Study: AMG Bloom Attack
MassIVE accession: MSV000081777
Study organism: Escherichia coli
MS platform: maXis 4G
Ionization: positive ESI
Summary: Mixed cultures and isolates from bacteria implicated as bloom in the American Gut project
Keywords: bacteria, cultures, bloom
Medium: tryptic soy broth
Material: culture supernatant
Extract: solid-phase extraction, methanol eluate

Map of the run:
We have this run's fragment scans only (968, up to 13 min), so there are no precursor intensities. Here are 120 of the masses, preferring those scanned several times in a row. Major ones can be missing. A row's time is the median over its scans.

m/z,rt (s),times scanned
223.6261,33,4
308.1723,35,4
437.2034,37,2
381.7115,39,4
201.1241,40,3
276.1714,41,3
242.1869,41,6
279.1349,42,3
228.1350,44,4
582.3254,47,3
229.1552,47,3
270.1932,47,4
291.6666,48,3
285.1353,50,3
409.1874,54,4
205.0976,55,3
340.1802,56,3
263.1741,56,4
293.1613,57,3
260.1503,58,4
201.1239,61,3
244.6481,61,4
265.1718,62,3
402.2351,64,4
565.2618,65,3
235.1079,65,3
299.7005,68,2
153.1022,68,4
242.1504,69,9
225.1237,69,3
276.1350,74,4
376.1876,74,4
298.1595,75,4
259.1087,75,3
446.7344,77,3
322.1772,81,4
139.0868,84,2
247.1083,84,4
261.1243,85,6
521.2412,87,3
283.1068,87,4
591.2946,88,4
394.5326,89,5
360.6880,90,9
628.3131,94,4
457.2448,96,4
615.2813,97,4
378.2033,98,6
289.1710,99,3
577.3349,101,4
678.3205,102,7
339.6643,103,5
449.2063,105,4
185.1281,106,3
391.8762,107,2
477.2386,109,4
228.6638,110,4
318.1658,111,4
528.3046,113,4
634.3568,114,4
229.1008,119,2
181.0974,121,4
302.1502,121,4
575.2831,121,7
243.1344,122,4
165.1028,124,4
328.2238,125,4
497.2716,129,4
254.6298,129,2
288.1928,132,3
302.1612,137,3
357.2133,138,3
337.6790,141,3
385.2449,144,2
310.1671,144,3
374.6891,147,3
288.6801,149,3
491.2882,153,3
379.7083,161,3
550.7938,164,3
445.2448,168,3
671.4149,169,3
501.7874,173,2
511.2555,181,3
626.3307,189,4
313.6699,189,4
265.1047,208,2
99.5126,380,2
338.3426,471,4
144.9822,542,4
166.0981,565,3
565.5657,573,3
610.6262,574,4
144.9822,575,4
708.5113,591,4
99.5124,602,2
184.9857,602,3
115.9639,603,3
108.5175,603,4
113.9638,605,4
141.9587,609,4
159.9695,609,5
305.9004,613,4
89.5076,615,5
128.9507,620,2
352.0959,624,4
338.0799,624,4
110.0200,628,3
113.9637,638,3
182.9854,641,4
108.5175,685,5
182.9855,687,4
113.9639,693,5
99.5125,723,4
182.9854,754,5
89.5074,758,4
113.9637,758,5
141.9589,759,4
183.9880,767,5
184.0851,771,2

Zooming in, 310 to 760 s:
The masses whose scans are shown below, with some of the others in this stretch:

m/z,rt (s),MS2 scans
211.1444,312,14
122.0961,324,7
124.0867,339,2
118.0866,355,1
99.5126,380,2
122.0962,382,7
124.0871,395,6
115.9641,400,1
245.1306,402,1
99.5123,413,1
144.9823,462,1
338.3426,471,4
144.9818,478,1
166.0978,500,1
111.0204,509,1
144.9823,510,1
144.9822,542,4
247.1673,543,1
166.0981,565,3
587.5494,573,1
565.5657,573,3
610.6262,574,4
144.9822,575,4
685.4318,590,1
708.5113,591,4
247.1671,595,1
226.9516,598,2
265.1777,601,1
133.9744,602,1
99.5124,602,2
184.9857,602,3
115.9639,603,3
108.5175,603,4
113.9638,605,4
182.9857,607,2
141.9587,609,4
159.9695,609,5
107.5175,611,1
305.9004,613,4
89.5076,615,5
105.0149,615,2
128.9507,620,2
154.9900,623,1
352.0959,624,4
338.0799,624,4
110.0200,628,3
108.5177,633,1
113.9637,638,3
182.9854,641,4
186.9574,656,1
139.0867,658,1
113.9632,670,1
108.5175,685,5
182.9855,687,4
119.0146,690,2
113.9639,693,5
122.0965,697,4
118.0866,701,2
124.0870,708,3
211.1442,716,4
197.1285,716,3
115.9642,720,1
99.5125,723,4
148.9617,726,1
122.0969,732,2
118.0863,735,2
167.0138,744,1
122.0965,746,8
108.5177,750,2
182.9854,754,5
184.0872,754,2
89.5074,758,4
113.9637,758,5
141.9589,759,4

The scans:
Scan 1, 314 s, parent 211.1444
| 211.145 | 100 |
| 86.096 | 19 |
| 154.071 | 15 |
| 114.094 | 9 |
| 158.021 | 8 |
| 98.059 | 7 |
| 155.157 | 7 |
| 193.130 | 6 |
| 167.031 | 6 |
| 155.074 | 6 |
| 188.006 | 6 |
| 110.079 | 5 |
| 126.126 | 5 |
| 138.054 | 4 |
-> Tentatively Cyclo(proline-leucine), CC(C)CC1NC(=O)C2CCCN2C1=O or a related isomer (C11H18N2O2, [M+H]+).

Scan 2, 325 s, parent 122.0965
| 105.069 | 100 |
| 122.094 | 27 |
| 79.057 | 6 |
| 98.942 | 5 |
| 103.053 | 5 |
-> The ion is C8H12N+. Likely class: Benzene and substituted derivatives. This scan alone may not settle the call.
Peak assignments: 105.069: C8H9+

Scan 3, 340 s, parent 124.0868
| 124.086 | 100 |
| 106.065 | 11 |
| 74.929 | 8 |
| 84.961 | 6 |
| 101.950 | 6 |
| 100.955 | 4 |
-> Ion formula probably C6H10N3+.

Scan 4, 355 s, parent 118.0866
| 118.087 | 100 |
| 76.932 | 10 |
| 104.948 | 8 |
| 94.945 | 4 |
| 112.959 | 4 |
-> Ion formula probably C5H12NO2+.

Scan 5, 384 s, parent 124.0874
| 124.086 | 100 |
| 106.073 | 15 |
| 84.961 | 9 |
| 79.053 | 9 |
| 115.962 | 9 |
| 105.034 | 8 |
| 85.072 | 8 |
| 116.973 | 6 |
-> Ion formula probably C6H10N3+. This scan alone may not settle the call.

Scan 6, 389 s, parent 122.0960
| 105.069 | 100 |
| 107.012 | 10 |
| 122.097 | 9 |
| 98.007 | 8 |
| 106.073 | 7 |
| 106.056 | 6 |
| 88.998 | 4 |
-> The ion is C8H12N+. This scan alone may not settle the call.
Peak assignments: 122.097: precursor; 105.069: C8H9+

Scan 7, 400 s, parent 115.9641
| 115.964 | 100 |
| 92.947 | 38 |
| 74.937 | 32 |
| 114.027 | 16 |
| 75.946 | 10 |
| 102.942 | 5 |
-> Reads as inorganic or metal-containing ion. This scan alone may not settle the call.

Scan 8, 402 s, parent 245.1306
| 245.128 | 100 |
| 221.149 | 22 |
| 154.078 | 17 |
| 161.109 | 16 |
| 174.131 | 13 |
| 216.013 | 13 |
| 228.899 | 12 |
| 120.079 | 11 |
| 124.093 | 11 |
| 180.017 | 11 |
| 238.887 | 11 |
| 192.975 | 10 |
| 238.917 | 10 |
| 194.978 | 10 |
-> Ion formula probably C14H17N2O2+. This scan alone may not settle the call. Much of the strong signal is not assigned to this ion.

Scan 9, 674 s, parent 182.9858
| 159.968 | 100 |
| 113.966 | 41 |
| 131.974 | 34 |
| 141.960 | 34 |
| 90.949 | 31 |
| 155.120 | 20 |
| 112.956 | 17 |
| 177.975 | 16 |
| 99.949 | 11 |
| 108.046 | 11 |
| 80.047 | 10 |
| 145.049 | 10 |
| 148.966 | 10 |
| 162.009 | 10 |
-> Ion formula probably C9H4NaOS+. This scan alone may not settle the call. Much of the strong signal is not assigned to this ion.

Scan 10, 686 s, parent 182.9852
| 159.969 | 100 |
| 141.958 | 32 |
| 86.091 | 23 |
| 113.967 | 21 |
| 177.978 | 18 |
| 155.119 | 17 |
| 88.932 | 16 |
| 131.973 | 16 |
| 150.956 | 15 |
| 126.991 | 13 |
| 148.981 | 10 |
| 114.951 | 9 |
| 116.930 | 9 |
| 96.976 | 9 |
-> Reads as inorganic or metal-containing ion. This scan alone may not settle the call.

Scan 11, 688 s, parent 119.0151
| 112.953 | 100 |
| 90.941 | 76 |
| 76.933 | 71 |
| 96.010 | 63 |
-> Reads as inorganic or metal-containing ion. This scan alone may not settle the call.

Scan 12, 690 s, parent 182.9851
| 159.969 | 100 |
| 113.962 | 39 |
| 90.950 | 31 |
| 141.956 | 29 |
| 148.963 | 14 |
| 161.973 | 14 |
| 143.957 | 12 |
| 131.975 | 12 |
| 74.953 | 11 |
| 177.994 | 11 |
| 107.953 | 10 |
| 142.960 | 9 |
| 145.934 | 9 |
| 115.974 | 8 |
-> Reads as inorganic or metal-containing ion. This scan alone may not settle the call.

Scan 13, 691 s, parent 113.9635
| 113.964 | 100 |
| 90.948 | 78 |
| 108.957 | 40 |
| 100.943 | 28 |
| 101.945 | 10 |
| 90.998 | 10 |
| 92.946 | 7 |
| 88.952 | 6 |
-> Reads as inorganic or metal-containing ion.

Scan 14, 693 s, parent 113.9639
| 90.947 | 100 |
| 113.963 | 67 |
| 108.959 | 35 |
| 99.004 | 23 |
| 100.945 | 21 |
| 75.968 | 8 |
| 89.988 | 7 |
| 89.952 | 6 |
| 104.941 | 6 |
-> Reads as inorganic or metal-containing ion.

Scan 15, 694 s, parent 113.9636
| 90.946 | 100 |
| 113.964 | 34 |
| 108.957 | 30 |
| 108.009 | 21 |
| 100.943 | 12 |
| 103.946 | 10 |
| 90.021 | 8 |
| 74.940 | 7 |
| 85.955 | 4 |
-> Reads as inorganic or metal-containing ion.

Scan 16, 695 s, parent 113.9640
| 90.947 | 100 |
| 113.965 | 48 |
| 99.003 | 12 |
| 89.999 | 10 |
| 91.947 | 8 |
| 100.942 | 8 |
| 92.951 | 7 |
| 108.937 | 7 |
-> Reads as inorganic or metal-containing ion.

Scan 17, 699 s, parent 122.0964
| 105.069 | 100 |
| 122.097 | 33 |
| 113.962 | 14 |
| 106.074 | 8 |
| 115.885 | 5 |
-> The ion is C8H12N+. This scan alone may not settle the call.
Peak assignments: 122.097: precursor; 105.069: C8H9+

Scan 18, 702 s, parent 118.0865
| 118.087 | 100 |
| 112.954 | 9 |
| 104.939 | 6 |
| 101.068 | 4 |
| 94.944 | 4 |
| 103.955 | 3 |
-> Ion formula probably C5H12NO2+.

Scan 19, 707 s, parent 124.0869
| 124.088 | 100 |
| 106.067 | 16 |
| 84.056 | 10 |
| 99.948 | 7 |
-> Ion formula probably C6H10N3+.

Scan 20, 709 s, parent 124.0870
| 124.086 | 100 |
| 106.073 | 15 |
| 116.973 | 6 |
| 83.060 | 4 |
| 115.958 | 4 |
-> Ion formula probably C6H10N3+.

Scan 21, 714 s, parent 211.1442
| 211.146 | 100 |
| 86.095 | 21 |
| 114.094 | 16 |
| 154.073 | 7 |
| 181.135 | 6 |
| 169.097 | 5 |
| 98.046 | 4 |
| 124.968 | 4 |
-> Neutral losses: C3H6 to 169.097. By mass alone: 86.095 C5H12N+. Often a marker: 86.095 (leucine or isoleucine immonium); isomers are possible.

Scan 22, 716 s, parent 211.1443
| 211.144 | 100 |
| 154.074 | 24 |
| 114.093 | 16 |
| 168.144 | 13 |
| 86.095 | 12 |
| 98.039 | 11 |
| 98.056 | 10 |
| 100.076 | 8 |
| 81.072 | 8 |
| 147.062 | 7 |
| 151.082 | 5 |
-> Tentatively Cyclo(proline-leucine), CC(C)CC1NC(=O)C2CCCN2C1=O or a related isomer (C11H18N2O2, [M+H]+).

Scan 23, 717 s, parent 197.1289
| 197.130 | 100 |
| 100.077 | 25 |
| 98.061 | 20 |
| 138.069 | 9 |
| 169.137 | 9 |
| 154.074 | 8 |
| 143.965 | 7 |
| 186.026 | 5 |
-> Ion C10H17N2O2+, likely [M+H]+ of C10H16N2O2; structure open.
Peak assignments: 197.130: precursor; 100.077: C5H10NO+; 98.061: C5H8NO+
Possible structures for C10H16N2O2 [M+H]+ (probability): CC1(C)CN(N2CC(C)(C)C2=O)C1=O, p=0.14; not listed, p=0.86

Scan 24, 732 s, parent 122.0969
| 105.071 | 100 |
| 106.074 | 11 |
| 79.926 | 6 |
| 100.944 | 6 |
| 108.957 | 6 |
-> Ion formula probably C8H12N+.

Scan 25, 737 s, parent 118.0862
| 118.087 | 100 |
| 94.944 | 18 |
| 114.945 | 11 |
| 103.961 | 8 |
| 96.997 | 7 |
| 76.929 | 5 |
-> Ion formula probably C5H12NO2+.

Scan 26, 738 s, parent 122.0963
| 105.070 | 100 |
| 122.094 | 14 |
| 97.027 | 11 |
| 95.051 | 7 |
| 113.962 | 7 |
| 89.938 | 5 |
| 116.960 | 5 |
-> The ion is C8H12N+. This scan alone may not settle the call.
Peak assignments: 105.070: C8H9+

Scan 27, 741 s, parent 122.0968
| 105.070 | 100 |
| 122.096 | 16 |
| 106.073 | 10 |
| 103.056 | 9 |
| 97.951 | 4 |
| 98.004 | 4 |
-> The ion is C8H12N+. Likely class: Benzene and substituted derivatives. This scan alone may not settle the call.
Peak assignments: 122.096: precursor; 105.070: C8H9+

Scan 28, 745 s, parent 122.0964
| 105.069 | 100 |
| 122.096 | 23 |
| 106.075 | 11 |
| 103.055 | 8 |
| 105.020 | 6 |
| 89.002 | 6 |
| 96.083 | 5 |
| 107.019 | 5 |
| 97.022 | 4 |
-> The ion is C8H12N+. Likely class: Benzene and substituted derivatives. This scan alone may not settle the call.
Peak assignments: 122.096: precursor; 105.069: C8H9+

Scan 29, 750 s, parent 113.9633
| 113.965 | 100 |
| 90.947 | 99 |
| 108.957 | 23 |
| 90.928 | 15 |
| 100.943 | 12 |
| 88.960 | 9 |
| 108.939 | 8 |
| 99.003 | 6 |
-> Reads as inorganic or metal-containing ion.

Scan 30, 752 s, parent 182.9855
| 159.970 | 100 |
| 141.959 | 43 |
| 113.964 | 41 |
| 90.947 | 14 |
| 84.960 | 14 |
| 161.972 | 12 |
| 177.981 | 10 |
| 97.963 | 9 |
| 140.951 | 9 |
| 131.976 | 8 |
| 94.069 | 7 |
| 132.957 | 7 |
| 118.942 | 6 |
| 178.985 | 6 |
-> Reads as inorganic or metal-containing ion.

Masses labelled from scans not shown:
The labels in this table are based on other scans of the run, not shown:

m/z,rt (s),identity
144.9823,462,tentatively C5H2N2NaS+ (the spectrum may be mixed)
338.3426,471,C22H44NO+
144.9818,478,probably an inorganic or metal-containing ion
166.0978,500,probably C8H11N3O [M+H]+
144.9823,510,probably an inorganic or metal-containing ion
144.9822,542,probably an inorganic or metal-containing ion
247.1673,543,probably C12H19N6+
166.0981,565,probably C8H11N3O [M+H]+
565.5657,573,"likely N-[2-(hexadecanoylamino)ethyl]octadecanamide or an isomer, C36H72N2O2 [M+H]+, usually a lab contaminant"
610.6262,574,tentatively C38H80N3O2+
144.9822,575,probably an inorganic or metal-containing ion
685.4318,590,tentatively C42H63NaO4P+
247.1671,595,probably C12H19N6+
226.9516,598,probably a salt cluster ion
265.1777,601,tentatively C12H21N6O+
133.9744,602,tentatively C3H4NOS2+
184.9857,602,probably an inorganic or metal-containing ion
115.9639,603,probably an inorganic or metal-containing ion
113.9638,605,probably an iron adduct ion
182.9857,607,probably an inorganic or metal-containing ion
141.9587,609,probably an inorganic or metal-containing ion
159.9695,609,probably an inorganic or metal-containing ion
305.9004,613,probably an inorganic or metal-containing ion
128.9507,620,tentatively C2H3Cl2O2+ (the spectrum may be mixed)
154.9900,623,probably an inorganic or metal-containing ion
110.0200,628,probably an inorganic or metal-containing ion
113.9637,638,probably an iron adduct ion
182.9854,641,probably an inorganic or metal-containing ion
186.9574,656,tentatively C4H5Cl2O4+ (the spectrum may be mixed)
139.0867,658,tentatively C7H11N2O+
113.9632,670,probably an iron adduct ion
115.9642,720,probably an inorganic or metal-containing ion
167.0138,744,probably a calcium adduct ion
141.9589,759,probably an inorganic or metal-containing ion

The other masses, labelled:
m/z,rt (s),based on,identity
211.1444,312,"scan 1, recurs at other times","tentatively Cyclo(proline-leucine) or an isomer, C11H18N2O2 [M+H]+ (perhaps background, or a peak's tail)"
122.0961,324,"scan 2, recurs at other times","probably C8H12N+ (perhaps background, or a peak's tail)"
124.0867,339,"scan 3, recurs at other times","tentatively C6H10N3+ (perhaps background, or a peak's tail)"
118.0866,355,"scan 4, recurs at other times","tentatively C5H12NO2+ (perhaps background, or a peak's tail)"
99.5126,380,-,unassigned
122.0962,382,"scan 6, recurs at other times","probably C8H12N+ (perhaps background, or a peak's tail)"
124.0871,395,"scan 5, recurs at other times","tentatively C6H10N3+ (perhaps background, or a peak's tail)"
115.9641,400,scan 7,probably an inorganic or metal-containing ion
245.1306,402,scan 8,tentatively C14H17N2O2+ (the spectrum may be mixed)
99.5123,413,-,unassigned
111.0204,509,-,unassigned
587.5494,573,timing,"probably [M+Na]+ of the molecule that gives 565.5657 (likely N-[2-(hexadecanoylamino)ethyl]octadecanamide or an isomer), usually a lab contaminant"
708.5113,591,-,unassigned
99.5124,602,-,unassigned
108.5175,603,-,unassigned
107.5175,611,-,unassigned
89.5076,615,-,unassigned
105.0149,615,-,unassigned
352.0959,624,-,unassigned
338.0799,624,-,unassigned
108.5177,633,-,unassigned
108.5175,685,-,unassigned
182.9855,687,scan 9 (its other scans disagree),tentatively C9H4NaOS+ (the spectrum may be mixed)
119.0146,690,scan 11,probably an inorganic or metal-containing ion
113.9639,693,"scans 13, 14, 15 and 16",probably an inorganic or metal-containing ion
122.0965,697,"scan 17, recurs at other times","probably C8H12N+ (perhaps background, or a peak's tail)"
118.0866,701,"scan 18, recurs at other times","tentatively C5H12NO2+ (perhaps background, or a peak's tail)"
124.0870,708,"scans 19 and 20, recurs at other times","tentatively C6H10N3+ (perhaps background, or a peak's tail)"
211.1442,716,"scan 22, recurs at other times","tentatively Cyclo(proline-leucine) or an isomer, C11H18N2O2 [M+H]+ (perhaps background, or a peak's tail)"
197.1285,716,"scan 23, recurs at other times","probably C10H16N2O2 [M+H]+ (perhaps background, or a peak's tail)"
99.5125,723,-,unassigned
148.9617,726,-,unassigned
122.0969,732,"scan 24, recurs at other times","tentatively C8H12N+ (perhaps background, or a peak's tail)"
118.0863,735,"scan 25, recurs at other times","tentatively C5H12NO2+ (perhaps background, or a peak's tail)"
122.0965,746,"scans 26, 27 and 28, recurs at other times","probably C8H12N+ (perhaps background, or a peak's tail)"
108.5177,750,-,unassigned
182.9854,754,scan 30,probably an inorganic or metal-containing ion
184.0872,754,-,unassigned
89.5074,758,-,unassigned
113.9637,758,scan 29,probably an inorganic or metal-containing ion

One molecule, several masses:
- At 573 s, 2 masses probably come from one molecule, likely N-[2-(hexadecanoylamino)ethyl]octadecanamide or an isomer (C36H72N2O2), usually a lab contaminant: 565.5657 [M+H]+ and 587.5494 [M+Na]+.